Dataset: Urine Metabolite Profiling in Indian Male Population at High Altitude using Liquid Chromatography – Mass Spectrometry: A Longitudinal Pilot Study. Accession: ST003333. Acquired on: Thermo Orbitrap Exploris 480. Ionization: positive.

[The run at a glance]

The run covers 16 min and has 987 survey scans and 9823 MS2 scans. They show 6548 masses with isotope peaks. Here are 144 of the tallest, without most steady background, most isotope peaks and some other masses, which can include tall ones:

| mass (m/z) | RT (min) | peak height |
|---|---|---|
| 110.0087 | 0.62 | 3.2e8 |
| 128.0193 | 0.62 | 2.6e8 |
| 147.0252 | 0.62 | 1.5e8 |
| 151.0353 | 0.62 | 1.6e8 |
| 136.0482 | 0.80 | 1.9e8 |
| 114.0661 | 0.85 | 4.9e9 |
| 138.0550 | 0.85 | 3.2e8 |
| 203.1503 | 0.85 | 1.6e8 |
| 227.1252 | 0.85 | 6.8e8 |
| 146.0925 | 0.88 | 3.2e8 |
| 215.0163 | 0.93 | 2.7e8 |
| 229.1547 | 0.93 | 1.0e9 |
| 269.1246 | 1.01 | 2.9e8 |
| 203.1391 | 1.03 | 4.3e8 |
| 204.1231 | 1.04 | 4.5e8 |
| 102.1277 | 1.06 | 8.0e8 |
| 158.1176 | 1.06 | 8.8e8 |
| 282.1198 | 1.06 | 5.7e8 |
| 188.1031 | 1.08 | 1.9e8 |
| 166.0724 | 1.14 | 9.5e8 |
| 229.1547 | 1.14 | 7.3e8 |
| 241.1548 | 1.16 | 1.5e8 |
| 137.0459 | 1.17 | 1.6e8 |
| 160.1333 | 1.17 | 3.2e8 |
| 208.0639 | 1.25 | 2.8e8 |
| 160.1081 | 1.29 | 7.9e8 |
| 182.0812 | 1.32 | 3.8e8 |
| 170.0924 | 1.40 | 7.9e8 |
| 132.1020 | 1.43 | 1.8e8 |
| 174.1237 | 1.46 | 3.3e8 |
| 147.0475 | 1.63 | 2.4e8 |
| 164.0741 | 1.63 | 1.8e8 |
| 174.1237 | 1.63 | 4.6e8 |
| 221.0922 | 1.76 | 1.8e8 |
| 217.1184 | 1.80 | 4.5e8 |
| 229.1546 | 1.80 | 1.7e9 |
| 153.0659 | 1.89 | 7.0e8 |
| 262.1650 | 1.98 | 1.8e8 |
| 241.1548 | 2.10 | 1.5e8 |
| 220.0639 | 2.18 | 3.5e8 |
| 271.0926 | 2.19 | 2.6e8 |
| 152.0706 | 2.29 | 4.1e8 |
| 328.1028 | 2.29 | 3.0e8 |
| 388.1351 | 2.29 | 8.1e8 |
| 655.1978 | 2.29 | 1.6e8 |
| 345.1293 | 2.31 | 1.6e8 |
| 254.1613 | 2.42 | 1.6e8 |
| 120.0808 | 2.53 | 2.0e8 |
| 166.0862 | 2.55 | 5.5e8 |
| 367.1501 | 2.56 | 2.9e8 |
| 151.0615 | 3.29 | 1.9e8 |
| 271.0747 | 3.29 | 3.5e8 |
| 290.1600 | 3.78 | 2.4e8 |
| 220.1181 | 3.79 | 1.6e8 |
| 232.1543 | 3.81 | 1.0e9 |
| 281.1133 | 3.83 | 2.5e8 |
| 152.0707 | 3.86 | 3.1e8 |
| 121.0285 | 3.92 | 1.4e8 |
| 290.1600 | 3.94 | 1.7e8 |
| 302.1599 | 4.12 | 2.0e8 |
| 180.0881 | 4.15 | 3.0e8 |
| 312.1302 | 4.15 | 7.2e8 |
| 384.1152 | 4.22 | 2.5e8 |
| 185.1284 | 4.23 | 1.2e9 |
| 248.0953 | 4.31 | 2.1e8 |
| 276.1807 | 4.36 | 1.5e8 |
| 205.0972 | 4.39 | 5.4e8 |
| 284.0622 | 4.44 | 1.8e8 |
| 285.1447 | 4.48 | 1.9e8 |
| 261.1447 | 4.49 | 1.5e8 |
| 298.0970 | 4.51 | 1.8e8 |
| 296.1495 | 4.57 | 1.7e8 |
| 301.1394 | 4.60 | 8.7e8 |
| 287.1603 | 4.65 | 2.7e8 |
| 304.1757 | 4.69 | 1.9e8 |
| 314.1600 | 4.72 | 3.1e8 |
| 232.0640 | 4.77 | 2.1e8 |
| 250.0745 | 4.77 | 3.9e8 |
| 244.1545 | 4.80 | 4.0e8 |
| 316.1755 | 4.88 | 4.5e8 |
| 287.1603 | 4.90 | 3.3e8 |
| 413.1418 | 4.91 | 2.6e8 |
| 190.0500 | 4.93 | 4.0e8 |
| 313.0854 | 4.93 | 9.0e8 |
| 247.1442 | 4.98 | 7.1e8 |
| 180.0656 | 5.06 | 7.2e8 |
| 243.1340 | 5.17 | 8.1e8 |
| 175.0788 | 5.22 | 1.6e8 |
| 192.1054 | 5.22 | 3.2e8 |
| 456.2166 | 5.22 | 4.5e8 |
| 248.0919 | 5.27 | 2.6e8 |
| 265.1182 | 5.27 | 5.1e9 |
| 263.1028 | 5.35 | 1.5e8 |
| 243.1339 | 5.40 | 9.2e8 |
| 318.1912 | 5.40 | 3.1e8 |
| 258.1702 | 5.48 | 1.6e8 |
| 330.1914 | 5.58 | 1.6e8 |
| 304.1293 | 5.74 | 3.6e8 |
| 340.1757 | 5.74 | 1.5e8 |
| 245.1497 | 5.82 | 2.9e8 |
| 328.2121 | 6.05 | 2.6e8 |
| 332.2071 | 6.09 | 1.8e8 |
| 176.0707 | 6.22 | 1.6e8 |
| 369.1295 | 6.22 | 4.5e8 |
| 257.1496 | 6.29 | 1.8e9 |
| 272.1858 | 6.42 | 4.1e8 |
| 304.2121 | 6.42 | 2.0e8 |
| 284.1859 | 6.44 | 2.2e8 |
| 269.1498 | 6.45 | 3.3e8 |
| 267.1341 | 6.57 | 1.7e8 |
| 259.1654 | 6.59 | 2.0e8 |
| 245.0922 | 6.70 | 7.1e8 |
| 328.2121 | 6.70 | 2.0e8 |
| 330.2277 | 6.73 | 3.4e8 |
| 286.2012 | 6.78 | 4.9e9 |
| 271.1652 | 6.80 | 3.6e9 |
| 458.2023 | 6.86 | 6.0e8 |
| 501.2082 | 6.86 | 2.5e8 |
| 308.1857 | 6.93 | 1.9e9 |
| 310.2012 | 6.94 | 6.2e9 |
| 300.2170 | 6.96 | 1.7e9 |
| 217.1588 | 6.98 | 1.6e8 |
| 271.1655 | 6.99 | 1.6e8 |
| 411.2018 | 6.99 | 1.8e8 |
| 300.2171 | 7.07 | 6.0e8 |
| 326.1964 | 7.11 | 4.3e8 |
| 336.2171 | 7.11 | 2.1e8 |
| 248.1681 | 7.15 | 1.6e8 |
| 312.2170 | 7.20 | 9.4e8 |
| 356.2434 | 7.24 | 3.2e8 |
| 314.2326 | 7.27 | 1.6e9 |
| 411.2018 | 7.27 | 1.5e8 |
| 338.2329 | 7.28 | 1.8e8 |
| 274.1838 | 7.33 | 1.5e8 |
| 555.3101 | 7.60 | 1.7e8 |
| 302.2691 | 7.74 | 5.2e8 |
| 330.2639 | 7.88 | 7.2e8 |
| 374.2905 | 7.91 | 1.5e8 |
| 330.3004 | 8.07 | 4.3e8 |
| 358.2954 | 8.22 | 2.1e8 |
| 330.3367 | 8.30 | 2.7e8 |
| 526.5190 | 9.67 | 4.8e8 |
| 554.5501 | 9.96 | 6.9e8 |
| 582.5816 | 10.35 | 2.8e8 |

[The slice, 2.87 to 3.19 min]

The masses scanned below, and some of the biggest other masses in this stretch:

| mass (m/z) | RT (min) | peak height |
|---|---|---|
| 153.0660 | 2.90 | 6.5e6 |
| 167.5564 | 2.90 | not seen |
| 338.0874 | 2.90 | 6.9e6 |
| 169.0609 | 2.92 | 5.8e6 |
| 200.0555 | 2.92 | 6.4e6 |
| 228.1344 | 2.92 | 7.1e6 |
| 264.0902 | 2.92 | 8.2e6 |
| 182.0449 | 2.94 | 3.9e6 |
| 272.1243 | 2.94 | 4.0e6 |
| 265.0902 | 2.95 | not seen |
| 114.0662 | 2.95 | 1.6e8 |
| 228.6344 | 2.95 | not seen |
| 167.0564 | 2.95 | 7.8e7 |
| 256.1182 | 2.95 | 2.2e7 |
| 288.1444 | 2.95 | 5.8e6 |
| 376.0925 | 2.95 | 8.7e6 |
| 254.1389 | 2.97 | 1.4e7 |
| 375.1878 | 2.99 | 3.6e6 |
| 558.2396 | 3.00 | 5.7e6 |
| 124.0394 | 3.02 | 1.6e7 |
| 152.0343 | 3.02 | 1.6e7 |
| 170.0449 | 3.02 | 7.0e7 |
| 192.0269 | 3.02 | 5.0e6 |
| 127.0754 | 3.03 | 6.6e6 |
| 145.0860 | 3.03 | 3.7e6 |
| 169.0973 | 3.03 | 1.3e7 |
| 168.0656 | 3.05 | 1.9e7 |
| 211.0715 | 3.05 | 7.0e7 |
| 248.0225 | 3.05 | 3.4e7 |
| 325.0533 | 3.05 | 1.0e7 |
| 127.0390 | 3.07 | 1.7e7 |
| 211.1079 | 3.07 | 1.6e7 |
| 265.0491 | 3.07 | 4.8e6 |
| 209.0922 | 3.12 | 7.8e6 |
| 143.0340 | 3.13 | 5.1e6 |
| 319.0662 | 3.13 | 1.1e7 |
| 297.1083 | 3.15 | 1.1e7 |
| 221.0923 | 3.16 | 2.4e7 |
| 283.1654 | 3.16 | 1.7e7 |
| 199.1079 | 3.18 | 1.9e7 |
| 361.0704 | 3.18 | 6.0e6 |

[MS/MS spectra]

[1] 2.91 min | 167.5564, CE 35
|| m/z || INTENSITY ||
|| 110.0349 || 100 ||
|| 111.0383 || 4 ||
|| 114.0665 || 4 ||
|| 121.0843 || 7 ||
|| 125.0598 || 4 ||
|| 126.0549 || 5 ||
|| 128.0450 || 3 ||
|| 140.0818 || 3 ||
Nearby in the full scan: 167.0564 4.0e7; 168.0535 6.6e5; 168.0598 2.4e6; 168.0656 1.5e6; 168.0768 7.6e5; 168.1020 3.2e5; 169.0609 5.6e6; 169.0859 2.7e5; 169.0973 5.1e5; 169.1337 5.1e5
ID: No annotation.

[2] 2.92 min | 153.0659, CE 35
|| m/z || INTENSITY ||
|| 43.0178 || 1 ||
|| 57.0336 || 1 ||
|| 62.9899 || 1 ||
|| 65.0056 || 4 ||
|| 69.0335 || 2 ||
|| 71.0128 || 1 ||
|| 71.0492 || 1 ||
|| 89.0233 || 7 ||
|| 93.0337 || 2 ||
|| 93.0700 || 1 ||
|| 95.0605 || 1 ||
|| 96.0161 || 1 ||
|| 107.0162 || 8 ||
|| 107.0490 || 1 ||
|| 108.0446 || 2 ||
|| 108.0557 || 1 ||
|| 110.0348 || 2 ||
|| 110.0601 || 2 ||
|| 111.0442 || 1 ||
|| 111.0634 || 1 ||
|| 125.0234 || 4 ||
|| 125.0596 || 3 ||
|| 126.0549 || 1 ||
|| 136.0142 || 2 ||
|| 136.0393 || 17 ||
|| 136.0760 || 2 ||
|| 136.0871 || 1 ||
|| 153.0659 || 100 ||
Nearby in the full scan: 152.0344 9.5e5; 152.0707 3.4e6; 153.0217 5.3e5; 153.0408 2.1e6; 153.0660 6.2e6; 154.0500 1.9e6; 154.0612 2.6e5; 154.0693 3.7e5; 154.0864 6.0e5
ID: Ion C7H9N2O2+, likely [M+H]+ of C7H8N2O2; structure open.

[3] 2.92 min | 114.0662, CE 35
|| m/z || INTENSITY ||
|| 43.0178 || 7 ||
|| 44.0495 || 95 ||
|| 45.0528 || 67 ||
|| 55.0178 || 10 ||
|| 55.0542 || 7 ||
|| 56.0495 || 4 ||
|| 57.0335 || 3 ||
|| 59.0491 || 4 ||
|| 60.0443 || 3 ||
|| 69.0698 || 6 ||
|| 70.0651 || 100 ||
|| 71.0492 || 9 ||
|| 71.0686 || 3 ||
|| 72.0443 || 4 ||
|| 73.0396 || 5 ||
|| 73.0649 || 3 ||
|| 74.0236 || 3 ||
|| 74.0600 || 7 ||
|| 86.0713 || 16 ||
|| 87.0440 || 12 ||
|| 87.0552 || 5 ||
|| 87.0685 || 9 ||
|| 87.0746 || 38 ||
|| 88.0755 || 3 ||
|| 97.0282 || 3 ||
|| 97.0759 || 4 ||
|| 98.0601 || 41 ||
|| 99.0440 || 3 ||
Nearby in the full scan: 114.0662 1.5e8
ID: Ion C4H8N3O+, likely [M+H]+ of C4H7N3O; structure open.

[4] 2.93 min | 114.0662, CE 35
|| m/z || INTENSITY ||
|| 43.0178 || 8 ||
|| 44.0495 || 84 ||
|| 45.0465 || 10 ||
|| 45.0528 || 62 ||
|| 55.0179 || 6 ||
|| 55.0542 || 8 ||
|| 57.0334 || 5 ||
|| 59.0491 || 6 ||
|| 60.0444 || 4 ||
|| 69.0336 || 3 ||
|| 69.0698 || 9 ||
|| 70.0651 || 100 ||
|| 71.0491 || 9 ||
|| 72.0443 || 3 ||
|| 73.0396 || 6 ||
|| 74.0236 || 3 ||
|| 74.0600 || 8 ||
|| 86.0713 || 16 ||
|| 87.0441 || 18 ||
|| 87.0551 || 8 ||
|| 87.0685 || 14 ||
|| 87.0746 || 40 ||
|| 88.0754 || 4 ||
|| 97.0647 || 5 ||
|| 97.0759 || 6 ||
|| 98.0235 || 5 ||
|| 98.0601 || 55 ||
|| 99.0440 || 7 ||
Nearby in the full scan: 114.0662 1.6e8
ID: Ion C4H8N3O+, likely [M+H]+ of C4H7N3O; structure open.

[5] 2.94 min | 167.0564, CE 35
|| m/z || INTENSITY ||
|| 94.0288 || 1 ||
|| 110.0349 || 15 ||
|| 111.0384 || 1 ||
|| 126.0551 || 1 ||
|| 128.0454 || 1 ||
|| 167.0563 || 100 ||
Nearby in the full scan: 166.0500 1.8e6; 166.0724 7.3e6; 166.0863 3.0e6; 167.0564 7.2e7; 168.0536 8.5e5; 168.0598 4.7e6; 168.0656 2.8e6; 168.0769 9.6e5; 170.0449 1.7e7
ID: Tentatively 1-Methylxanthine, Cn1c(=O)[nH]c2nc[nH]c2c1=O (C6H6N4O2, [M+H]+). Confidence 0.53.
Chance of each structure for C6H6N4O2 [M+H]+: 1-Methylxanthine, Cn1c(=O)[nH]c2nc[nH]c2c1=O 53% | 3-imino-5-methylpyrrolo[3,4-c]pyrazole-4,6-diol, Cn1c(O)c2c(c1O)C(=N)N=N2 5% | 2-methoxy-1,7-dihydropurin-6-one, COc1nc2nc[nH]c2c(=O)[nH]1 3% | not listed 39%
Assigned peaks: 167.0563 = precursor | 128.0454 = C4H6N3O2+ | 110.0349 = C4H4N3O+

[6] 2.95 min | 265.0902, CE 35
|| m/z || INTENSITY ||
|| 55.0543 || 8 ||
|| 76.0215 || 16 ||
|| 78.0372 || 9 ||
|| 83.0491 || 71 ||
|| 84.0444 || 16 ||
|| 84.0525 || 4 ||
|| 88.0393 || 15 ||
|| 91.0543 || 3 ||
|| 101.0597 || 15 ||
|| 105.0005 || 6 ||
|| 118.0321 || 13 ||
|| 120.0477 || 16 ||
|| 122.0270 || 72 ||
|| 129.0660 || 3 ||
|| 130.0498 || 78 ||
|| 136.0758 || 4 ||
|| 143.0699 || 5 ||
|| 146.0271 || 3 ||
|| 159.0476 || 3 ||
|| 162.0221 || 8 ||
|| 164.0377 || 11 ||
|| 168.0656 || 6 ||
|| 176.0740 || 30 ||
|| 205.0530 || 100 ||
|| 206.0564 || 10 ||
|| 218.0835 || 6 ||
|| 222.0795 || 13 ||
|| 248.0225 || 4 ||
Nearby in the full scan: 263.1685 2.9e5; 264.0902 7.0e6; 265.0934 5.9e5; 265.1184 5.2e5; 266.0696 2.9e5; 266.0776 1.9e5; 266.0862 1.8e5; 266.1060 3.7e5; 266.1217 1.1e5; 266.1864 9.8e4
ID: Low-mass fragments fit 168.0656 C8H10NO3+, 143.0699 C7H11O3+, 130.0498 C5H8NO3+, 101.0597 C5H9O2+, 88.0393 C3H6NO2+, 84.0444 C4H6NO+, 83.0491 C5H7O+, 55.0543 C4H7+. Possible markers: 84.0444 (glutamate or glutamine fragment).

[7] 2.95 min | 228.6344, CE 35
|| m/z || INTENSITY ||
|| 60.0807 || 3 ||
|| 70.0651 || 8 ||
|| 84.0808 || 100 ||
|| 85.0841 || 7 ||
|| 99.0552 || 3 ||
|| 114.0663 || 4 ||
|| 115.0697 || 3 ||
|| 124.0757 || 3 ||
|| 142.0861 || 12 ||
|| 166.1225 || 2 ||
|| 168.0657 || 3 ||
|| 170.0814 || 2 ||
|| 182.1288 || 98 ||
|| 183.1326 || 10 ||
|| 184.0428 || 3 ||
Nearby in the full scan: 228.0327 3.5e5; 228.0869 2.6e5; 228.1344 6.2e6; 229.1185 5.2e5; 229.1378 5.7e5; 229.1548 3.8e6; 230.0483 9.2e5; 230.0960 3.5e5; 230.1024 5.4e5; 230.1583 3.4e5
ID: Not annotated.

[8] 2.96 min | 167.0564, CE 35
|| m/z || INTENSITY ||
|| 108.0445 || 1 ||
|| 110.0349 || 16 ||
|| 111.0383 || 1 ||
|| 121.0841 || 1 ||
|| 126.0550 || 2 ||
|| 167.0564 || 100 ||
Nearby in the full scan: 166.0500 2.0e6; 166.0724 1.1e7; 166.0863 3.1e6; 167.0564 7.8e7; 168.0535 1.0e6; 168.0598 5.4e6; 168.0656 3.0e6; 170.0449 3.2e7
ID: Tentatively 1-Methylxanthine, Cn1c(=O)[nH]c2nc[nH]c2c1=O (C6H6N4O2, [M+H]+). Confidence 0.53.
Chance of each structure for C6H6N4O2 [M+H]+: 1-Methylxanthine, Cn1c(=O)[nH]c2nc[nH]c2c1=O 53% | 3-imino-5-methylpyrrolo[3,4-c]pyrazole-4,6-diol, Cn1c(O)c2c(c1O)C(=N)N=N2 5% | 2-methoxy-1,7-dihydropurin-6-one, COc1nc2nc[nH]c2c(=O)[nH]1 3% | not listed 39%
Assigned peaks: 167.0564 = precursor | 110.0349 = C4H4N3O+

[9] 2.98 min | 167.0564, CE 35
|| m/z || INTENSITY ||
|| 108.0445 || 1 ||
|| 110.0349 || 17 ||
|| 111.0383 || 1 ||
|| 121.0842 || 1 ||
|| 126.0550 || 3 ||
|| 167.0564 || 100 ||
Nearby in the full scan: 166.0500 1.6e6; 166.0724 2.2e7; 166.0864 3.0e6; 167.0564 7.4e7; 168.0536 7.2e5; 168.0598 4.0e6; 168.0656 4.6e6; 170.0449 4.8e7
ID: Tentatively 1-Methylxanthine, Cn1c(=O)[nH]c2nc[nH]c2c1=O (C6H6N4O2, [M+H]+). Confidence 0.53.
Chance of each structure for C6H6N4O2 [M+H]+: 1-Methylxanthine, Cn1c(=O)[nH]c2nc[nH]c2c1=O 53% | 3-imino-5-methylpyrrolo[3,4-c]pyrazole-4,6-diol, Cn1c(O)c2c(c1O)C(=N)N=N2 5% | 2-methoxy-1,7-dihydropurin-6-one, COc1nc2nc[nH]c2c(=O)[nH]1 3% | not listed 39%
Assigned peaks: 167.0564 = precursor | 110.0349 = C4H4N3O+

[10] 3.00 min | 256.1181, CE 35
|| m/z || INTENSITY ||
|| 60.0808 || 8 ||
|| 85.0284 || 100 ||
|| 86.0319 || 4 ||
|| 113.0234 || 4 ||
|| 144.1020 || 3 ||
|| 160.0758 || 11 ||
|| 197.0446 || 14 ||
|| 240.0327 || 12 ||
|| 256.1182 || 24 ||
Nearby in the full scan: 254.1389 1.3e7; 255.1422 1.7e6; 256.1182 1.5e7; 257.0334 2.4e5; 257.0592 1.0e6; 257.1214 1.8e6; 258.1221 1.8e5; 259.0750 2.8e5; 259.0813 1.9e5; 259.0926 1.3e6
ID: Tentatively 2-furoylcarnitine, C[N+](C)(C)CC(CC(=O)[O-])OC(=O)c1ccco1 (C12H17NO5, [M+H]+). Confidence 0.65.
Chance of each structure for C12H17NO5 [M+H]+: 2-furoylcarnitine, C[N+](C)(C)CC(CC(=O)[O-])OC(=O)c1ccco1 65% | not listed 35%
Assigned peaks: 256.1182 = precursor | 197.0446 = C9H9O5+ | 160.0758 = C10H10NO+ | 85.0284 = C4H5O2+ | 60.0808 = C3H10N+

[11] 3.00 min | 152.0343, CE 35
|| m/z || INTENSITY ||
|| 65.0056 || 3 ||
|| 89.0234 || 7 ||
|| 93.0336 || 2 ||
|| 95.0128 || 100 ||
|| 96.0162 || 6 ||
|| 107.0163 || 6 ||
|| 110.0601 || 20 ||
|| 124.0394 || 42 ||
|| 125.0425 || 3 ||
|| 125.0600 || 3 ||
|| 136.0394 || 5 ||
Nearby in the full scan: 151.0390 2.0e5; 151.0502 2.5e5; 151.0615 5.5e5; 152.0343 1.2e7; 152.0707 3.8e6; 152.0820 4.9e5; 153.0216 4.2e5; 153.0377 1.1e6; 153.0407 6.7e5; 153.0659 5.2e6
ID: Tentatively N-(2-furoyl)glycine, O=C(O)CNC(=O)c1ccco1 (C7H7NO4, [M+H-H2O]+). Confidence 0.53.
Chance of each structure for C7H7NO4 [M+H-H2O]+: N-(2-furoyl)glycine, O=C(O)CNC(=O)c1ccco1 53% | not listed 47%
Assigned peaks: 124.0394 = C6H6NO2+ | 95.0128 = C5H3O2+

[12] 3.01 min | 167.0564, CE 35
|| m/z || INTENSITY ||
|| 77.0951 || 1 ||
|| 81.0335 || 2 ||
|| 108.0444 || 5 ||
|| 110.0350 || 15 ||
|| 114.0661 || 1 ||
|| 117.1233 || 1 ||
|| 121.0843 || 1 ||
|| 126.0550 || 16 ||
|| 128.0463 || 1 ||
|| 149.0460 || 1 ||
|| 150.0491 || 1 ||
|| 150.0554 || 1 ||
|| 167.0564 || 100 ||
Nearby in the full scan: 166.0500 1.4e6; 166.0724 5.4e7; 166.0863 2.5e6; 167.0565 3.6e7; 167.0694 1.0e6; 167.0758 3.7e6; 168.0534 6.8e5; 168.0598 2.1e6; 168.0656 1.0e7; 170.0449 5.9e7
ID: Ion C6H7N4O2+, likely [M+H]+ of C6H6N4O2; structure open.

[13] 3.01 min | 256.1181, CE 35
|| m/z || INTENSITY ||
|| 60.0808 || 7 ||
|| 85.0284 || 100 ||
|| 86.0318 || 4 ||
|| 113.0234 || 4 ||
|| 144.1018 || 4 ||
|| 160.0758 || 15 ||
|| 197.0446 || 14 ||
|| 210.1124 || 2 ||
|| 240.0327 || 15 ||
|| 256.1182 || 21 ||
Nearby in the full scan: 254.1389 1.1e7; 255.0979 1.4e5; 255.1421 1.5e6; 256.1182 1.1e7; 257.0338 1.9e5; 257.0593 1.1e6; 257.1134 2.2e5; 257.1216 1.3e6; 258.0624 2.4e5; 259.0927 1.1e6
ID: Tentatively 2-furoylcarnitine, C[N+](C)(C)CC(CC(=O)[O-])OC(=O)c1ccco1 (C12H17NO5, [M+H]+). Confidence 0.64.
Chance of each structure for C12H17NO5 [M+H]+: 2-furoylcarnitine, C[N+](C)(C)CC(CC(=O)[O-])OC(=O)c1ccco1 64% | not listed 36%
Assigned peaks: 256.1182 = precursor | 197.0446 = C9H9O5+ | 160.0758 = C10H10NO+ | 85.0284 = C4H5O2+ | 60.0808 = C3H10N+

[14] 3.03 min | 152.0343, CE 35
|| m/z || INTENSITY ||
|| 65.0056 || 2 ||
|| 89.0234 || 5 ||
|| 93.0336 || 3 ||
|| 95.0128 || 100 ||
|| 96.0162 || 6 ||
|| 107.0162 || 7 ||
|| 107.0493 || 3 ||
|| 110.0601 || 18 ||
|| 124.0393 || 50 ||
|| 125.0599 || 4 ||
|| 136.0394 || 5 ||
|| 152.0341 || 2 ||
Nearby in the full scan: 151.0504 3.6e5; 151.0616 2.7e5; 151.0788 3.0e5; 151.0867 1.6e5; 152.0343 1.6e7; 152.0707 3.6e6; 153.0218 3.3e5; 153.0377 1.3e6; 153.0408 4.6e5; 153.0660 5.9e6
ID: Tentatively N-(2-furoyl)glycine, O=C(O)CNC(=O)c1ccco1 (C7H7NO4, [M+H-H2O]+). Confidence 0.63.
Chance of each structure: N-(2-furoyl)glycine, O=C(O)CNC(=O)c1ccco1 as [M+H-H2O]+ 63% | 2-(furan-2-yl)-4H-1,3-oxazol-5-one, O=C1CN=C(c2ccco2)O1 as [M+H]+ 4% | not listed 33%
Assigned peaks: 152.0341 = precursor | 124.0393 = C6H6NO2+ | 95.0128 = C5H3O2+

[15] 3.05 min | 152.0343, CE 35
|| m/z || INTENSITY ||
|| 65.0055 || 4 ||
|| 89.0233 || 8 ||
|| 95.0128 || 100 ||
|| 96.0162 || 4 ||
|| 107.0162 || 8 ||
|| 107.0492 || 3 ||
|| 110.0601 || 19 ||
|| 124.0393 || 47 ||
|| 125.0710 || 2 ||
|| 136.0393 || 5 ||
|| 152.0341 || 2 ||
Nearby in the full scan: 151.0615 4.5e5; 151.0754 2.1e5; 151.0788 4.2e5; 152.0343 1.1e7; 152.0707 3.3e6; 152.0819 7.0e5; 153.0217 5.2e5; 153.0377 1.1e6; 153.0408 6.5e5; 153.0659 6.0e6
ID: Tentatively N-(2-furoyl)glycine, O=C(O)CNC(=O)c1ccco1 (C7H7NO4, [M+H-H2O]+). Confidence 0.53.
Chance of each structure for C7H7NO4 [M+H-H2O]+: N-(2-furoyl)glycine, O=C(O)CNC(=O)c1ccco1 53% | not listed 47%
Assigned peaks: 152.0341 = precursor | 124.0393 = C6H6NO2+ | 95.0128 = C5H3O2+

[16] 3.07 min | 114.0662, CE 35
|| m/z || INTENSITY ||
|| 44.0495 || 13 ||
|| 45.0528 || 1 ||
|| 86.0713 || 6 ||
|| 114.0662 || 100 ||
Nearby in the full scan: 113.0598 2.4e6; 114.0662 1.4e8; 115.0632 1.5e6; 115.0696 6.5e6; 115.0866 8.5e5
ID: Ion C4H8N3O+, likely [M+H]+ of C4H7N3O; structure open. Confidence 0.81.
Chance of each structure for C4H7N3O [M+H]+: Creatinine, CN1CC(=O)NC1=N 30% | not listed 70%
Assigned peaks: 114.0662 = precursor | 86.0713 = C3H8N3+ | 44.0495 = C2H6N+

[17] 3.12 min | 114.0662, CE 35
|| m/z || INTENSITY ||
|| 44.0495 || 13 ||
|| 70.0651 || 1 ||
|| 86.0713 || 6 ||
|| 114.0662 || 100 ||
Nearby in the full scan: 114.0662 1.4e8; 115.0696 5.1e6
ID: Ion C4H8N3O+, likely [M+H]+ of C4H7N3O; structure open. Confidence 0.78.
Chance of each structure for C4H7N3O [M+H]+: Creatinine, CN1CC(=O)NC1=N 30% | not listed 70%
Assigned peaks: 114.0662 = precursor | 86.0713 = C3H8N3+ | 44.0495 = C2H6N+

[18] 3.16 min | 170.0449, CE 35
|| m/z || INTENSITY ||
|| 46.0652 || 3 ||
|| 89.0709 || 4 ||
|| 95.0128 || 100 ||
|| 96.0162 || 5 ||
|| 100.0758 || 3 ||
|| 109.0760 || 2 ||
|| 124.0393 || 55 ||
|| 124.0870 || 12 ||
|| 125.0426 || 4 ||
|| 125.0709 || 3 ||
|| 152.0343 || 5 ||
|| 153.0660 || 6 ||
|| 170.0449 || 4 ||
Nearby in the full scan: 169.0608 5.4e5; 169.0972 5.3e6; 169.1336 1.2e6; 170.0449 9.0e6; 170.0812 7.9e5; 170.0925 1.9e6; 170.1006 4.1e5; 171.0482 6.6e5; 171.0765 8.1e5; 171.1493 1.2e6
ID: Appears at about the same time as scan 11, and together they fit one molecule, C7H7NO4, as [M+H-H2O]+ there and [M+H]+ here. Best structure, with high confidence: N-(2-furoyl)glycine, O=C(O)CNC(=O)c1ccco1 (C7H7NO4, [M+H]+). Confidence 0.95. Likely class: Carboxylic acids and derivatives.
Chance of each structure for C7H7NO4 [M+H]+: N-(2-furoyl)glycine, O=C(O)CNC(=O)c1ccco1 95% | not listed 5%
Assigned peaks: 170.0449 = precursor | 152.0343 = C7H6NO3+ | 124.0393 = C6H6NO2+ | 95.0128 = C5H3O2+ (piece *C(=O)c1ccco1)

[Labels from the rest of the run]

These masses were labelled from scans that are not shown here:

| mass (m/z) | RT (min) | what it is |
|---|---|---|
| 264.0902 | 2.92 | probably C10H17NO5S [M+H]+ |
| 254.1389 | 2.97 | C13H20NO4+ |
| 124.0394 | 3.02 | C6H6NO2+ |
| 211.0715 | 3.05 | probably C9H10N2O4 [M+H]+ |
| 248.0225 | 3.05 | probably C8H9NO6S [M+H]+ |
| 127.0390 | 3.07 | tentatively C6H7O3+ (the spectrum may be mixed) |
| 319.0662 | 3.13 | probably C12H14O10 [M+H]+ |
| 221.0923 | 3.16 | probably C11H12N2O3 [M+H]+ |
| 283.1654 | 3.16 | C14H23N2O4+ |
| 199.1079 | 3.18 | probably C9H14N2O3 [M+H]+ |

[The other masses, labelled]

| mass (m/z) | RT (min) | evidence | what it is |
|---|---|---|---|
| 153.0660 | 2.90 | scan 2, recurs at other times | probably C7H8N2O2 [M+H]+ (perhaps background, or a peak's tail) |
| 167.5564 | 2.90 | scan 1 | unassigned |
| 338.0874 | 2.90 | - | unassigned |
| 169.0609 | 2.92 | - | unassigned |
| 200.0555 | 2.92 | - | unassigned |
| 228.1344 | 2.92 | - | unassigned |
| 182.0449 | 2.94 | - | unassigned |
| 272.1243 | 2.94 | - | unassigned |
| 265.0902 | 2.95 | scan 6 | unassigned |
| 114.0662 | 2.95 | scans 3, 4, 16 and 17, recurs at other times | probably C4H7N3O [M+H]+ (perhaps background, or a peak's tail) |
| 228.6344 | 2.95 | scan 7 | unassigned |
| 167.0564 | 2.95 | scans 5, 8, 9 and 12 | tentatively 1-Methylxanthine, C6H6N4O2 [M+H]+ |
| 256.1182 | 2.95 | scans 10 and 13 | tentatively 2-furoylcarnitine, C12H17NO5 [M+H]+ |
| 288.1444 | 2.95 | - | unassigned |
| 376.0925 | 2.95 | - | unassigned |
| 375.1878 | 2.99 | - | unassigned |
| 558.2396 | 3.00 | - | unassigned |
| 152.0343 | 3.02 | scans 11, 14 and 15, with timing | probably [M+H-H2O]+ of the molecule that gives 170.0449 (N-(2-furoyl)glycine) |
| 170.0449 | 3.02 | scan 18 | N-(2-furoyl)glycine, C7H7NO4 [M+H]+ |
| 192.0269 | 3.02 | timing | probably [M+Na]+ of the molecule that gives 170.0449 (N-(2-furoyl)glycine) |
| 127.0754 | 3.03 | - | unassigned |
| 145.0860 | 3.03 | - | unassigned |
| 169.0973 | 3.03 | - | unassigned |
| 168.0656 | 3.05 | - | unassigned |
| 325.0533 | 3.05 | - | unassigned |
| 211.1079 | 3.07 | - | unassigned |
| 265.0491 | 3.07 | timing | probably [M+NH4]+ of the molecule that gives 248.0225 (C8H9NO6S) |
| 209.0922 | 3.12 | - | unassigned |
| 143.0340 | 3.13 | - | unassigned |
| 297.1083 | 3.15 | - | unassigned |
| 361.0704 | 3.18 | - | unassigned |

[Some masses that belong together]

- At 3.02 min, 3 masses probably come from one molecule, N-(2-furoyl)glycine (C7H7NO4): 170.0449 [M+H]+, 192.0269 [M+Na]+ and 152.0343 [M+H-H2O]+.
- At 3.05 min, 2 masses probably come from one molecule, C8H9NO6S: 248.0225 [M+H]+ and 265.0491 [M+NH4]+.